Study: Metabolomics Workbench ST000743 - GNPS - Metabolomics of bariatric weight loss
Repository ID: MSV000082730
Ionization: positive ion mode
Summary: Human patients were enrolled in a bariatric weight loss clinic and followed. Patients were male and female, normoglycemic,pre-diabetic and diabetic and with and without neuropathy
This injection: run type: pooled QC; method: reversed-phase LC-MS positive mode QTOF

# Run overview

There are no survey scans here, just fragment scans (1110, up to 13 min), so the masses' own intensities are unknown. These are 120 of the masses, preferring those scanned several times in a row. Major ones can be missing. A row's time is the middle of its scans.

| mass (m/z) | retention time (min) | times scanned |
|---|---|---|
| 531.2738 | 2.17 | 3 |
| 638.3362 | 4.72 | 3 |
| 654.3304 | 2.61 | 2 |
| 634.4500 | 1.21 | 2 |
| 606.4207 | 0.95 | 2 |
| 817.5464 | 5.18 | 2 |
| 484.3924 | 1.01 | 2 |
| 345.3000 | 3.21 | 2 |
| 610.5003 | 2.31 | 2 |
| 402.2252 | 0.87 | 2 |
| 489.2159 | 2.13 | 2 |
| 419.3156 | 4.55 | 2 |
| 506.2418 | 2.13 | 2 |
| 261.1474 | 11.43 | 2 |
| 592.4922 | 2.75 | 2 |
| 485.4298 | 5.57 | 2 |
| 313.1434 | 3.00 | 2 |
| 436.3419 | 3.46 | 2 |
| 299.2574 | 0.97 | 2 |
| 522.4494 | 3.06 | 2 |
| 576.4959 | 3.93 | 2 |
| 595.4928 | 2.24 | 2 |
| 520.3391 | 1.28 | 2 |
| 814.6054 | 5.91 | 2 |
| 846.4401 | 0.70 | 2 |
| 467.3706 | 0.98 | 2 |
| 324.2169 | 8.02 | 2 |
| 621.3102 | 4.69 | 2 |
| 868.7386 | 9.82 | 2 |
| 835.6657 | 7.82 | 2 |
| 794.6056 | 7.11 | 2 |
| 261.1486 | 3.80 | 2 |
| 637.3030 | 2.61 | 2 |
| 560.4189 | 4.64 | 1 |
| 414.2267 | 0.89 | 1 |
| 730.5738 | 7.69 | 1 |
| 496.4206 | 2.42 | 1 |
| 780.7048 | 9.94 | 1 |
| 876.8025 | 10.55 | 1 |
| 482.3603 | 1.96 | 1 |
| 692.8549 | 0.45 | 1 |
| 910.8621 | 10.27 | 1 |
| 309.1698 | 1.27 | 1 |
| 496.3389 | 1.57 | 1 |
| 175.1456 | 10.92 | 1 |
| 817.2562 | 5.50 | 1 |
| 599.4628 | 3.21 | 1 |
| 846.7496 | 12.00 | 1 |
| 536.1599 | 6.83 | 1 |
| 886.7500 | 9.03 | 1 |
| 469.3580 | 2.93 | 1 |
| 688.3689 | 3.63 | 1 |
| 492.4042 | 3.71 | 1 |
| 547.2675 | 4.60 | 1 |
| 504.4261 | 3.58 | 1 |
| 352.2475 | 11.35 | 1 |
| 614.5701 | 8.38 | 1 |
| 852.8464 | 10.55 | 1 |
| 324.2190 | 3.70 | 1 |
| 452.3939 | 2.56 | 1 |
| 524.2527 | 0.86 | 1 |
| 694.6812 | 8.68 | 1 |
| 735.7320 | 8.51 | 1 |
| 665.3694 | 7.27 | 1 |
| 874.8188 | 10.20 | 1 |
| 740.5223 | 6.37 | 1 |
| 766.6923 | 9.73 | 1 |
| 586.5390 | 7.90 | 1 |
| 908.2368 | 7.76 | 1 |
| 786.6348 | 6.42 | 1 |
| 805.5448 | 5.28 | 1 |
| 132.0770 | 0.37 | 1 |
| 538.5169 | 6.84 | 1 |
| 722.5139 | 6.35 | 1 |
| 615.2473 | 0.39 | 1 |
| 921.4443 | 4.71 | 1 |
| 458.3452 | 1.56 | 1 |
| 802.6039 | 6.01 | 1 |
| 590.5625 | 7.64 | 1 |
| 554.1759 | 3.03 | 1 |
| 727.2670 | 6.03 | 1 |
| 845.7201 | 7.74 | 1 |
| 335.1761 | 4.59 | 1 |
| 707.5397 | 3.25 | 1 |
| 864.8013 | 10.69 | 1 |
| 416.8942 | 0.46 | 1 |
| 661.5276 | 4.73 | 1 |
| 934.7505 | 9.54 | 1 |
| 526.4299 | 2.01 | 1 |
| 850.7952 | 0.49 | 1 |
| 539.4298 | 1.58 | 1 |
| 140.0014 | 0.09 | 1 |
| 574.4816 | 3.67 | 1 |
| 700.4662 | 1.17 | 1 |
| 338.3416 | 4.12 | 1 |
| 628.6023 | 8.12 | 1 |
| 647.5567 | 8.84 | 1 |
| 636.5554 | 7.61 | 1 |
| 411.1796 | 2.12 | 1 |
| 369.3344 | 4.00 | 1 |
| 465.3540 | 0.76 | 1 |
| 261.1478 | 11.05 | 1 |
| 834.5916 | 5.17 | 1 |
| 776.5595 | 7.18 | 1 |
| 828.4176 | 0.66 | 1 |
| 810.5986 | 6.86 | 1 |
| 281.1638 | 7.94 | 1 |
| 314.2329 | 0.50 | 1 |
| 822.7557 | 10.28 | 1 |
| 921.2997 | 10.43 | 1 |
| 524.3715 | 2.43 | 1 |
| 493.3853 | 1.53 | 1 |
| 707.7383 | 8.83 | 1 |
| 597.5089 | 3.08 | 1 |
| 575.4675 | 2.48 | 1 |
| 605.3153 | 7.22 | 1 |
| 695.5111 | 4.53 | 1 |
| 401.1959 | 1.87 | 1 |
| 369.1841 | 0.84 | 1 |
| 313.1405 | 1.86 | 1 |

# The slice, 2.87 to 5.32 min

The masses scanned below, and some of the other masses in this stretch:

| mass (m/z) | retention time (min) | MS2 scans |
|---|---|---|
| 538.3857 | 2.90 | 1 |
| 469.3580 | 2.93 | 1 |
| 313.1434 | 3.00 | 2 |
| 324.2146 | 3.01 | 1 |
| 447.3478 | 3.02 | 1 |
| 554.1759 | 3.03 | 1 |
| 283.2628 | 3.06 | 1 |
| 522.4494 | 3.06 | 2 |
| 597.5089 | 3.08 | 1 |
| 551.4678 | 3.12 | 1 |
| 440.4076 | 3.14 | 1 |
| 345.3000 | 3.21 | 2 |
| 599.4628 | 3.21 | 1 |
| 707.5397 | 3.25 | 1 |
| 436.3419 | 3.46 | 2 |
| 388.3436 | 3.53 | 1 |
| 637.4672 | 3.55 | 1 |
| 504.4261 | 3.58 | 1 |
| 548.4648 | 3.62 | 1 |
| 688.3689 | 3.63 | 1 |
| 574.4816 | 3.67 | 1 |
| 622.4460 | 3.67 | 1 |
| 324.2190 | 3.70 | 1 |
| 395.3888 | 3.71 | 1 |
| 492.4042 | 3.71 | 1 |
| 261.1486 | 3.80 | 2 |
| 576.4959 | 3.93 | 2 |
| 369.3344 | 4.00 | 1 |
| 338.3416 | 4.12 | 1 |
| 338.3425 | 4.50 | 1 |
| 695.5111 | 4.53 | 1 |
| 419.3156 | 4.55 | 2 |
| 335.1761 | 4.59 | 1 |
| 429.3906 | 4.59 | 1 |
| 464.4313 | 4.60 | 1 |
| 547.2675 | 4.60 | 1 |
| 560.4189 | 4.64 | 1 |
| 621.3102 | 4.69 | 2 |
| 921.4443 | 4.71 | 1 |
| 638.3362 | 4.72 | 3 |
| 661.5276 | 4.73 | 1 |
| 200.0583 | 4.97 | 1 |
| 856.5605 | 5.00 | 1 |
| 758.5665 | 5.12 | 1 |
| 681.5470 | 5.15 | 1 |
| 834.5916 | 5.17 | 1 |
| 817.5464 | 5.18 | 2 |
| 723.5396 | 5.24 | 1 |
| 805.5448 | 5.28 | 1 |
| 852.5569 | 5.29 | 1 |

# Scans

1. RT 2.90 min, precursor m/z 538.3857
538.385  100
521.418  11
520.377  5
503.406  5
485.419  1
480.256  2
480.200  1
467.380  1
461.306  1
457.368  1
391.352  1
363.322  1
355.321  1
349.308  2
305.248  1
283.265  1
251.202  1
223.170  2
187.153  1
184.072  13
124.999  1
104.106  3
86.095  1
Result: LPC 19:0, C27H56NO7P, [M+H]+; lysophosphatidylcholine by its class-specific fragments.

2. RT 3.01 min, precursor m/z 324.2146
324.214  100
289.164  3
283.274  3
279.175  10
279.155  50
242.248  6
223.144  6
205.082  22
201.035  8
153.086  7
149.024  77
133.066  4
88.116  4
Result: Tentative composition C18H30NO4+. A better scan would help confirm this.

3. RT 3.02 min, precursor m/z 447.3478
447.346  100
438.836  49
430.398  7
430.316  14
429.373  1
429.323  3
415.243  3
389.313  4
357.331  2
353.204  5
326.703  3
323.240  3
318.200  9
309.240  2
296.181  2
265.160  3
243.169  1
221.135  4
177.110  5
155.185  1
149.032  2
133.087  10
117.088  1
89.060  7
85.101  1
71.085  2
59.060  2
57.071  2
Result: Fragments with one fitting formula: 133.087 C6H13O3+, 89.060 C4H9O2+. Often a marker: 133.087 (polyethylene glycol unit), 89.060 (polyethylene glycol unit); isomers are possible.

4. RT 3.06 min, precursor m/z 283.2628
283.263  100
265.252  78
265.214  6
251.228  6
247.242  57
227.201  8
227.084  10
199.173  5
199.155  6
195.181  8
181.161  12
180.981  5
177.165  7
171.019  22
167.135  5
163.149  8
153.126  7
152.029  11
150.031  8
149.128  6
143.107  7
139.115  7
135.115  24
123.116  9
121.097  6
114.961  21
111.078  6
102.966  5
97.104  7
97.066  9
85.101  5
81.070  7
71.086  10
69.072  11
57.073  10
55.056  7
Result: Composition C18H35O2+; not identified further. Estimated probability 1.00. Class: Fatty Acyls.

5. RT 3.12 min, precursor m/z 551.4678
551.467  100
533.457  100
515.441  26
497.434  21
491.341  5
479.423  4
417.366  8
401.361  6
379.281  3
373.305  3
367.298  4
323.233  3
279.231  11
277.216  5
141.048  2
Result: Tentative composition C34H63O5+. Estimated probability 0.69.
Candidates for C34H62O5 [M+H]+, with the chance of each:
  CCC(C)CC(C)CC(C)C(=O)C=C(O)C(C)CC(C)CC=CC(C)C(O)C(C)C(O)CC1CCC(C)(C)O1 (0.10)
  CCCCCCCCCCCC(O)C1CCC(C(O)CCCCCCCCCCCCC2=CC(C)OC2=O)O1 (in silico) (0.03)
  something else (0.87)

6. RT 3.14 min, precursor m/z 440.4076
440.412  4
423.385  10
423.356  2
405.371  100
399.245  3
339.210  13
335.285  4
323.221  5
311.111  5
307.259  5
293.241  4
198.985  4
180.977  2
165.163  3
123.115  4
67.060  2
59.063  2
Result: Tentative composition C27H54NO3+. Estimated probability 0.66.

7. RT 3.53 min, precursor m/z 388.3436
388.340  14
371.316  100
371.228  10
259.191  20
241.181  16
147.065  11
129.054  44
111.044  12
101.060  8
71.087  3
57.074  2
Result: Fragments: 371.316 C22H43O4+, 129.054 C6H9O3+. Likely Di(2-ethylhexyl) adipate, CCCCC(CC)COC(=O)CCCCC(=O)OCC(CC)CCCC (C22H42O4, [M+NH4]+). Estimated probability 0.85. Class: Fatty Acyls.
Candidates for C22H42O4 [M+NH4]+, with the chance of each:
  Di(2-ethylhexyl) adipate, CCCCC(CC)COC(=O)CCCCC(=O)OCC(CC)CCCC (0.85)
  Dioctyl adipate, CCCCCCCCOC(=O)CCCCC(=O)OCCCCCCCC (0.07)
  something else (0.08)

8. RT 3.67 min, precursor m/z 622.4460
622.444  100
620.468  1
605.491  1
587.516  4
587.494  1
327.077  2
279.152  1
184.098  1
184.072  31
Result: Fragments are those of a phosphatidylcholine. Mass fits PC 24:0, C32H64NO8P, as [M+H]+. Only the total of carbons and double bonds is known.

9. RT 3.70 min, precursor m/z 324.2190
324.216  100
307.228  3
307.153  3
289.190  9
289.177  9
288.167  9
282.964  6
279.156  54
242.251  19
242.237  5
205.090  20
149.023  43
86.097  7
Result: Tentative composition C18H30NO4+. The call may need more than this one scan.

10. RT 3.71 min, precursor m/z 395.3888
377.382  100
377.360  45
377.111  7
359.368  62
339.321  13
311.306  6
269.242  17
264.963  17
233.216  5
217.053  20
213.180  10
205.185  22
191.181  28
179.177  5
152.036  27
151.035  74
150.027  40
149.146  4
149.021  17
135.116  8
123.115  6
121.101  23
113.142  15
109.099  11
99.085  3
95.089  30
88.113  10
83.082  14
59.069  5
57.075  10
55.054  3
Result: Mass differences fit 2 H2O to 359.368. Fragments with one fitting formula: 121.101 C9H13+, 88.113 C5H14N+.

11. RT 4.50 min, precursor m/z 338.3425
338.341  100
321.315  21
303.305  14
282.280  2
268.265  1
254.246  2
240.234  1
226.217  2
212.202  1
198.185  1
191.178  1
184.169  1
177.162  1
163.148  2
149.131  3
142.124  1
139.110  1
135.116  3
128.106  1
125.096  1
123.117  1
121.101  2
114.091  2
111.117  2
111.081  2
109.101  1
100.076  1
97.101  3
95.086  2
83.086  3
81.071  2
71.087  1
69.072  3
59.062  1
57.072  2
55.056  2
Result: Peaks explained: 321.315 C22H41O+, 303.305 C22H39+, 135.116 C10H15+, 83.086 C6H11+. Composition C22H44NO+; not identified further. Estimated probability 1.00.

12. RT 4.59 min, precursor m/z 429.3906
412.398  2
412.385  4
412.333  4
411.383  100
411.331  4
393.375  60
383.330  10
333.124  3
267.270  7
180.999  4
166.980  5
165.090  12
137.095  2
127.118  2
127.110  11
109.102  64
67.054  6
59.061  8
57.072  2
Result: Fragments: 411.383 C26H51O3+, 393.375 C26H49O2+, 109.102 C8H13+, 67.054 C5H7+. Likely formula C26H52O4 ([M+H]+, ion C26H53O4+). Estimated probability 0.99. Class: Fatty Acyls.

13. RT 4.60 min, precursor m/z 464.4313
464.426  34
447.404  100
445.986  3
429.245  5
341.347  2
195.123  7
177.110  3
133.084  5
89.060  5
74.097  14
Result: Likely formula C26H54O5 ([M+NH4]+, ion C26H58NO5+). Estimated probability 0.98. Class: Organooxygen compounds.
Candidates for C26H54O5 [M+NH4]+, with the chance of each:
  2-[2-[2-(2-octadecoxyethoxy)ethoxy]ethoxy]ethanol, CCCCCCCCCCCCCCCCCCOCCOCCOCCOCCO (0.46)
  something else (0.54)

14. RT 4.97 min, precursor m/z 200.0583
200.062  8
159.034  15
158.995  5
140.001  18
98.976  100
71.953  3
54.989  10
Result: Reads as calcium adduct ion (CaC7H14NO3+). Estimated probability 0.58.

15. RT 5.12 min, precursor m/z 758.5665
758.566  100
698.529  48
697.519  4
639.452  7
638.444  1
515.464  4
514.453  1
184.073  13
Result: Lipid PC 34:2 (C42H80NO8P, [M+H]+); chains and positions are not fixed. Estimated probability 0.97.

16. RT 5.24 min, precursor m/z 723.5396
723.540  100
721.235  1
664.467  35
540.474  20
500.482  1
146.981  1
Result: Likely formula C39H77N2O6P ([M+Na]+, ion C39H77N2NaO6P+). Estimated probability 0.97.

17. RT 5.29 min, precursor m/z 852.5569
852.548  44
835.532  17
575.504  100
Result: Assigned product ions: 835.532 C43H80O13P+, 575.504 C37H67O4+. Lipid: PI 34:2 (C43H79O13P, [M+NH4]+).

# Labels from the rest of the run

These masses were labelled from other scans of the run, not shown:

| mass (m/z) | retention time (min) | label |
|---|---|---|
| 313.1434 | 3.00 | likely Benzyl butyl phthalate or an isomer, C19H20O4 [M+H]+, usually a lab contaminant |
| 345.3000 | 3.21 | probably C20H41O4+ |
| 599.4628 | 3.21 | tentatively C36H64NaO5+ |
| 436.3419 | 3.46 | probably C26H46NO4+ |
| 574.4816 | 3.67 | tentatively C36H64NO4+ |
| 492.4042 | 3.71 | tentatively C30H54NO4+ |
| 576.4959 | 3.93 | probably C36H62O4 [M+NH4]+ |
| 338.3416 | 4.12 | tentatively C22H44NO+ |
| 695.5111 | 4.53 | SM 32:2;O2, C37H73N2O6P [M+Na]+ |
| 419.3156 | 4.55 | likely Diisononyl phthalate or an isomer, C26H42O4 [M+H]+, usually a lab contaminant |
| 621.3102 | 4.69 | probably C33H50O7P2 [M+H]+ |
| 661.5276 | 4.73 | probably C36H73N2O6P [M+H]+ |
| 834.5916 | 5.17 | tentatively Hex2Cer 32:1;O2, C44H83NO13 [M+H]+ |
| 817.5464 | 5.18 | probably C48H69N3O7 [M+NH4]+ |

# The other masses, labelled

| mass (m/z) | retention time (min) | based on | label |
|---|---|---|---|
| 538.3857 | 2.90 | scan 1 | LPC 19:0, C27H56NO7P [M+H]+ |
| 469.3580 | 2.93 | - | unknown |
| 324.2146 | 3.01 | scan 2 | tentatively C18H30NO4+ |
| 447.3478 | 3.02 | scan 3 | unknown |
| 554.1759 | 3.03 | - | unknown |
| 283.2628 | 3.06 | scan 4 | C18H35O2+ |
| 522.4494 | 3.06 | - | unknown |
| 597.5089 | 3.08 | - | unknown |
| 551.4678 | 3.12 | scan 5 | tentatively C34H63O5+ |
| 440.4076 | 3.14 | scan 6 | tentatively C27H54NO3+ |
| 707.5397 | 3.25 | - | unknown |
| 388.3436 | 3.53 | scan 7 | likely Di(2-ethylhexyl) adipate, C22H42O4 [M+NH4]+, usually a lab contaminant |
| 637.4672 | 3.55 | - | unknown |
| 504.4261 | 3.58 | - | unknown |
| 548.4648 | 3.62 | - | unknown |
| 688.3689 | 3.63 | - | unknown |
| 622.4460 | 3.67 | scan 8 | PC 24:0, C32H64NO8P [M+H]+ |
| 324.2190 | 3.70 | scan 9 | tentatively C18H30NO4+ |
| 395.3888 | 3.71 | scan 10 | unknown |
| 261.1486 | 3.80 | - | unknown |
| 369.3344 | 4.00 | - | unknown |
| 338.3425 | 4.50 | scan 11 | C22H44NO+ |
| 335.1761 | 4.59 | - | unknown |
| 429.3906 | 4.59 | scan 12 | probably C26H52O4 [M+H]+ |
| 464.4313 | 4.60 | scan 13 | probably C26H54O5 [M+NH4]+ |
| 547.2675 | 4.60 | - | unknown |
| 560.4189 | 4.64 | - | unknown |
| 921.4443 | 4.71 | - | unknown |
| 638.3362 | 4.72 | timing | probably [M+NH4]+ of the molecule that gives 621.3102 (C33H50O7P2) |
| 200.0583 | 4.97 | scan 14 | probably a calcium adduct ion |
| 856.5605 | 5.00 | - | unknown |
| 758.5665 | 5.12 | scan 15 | PC 34:2, C42H80NO8P [M+H]+ |
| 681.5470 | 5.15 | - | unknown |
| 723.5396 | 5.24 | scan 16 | probably C39H77N2O6P [M+Na]+ |
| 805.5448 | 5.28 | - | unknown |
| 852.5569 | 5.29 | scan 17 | PI 34:2, C43H79O13P [M+NH4]+ |

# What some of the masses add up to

- At 4.69 min, 2 masses probably come from one molecule, C33H50O7P2: 621.3102 [M+H]+ and 638.3362 [M+NH4]+.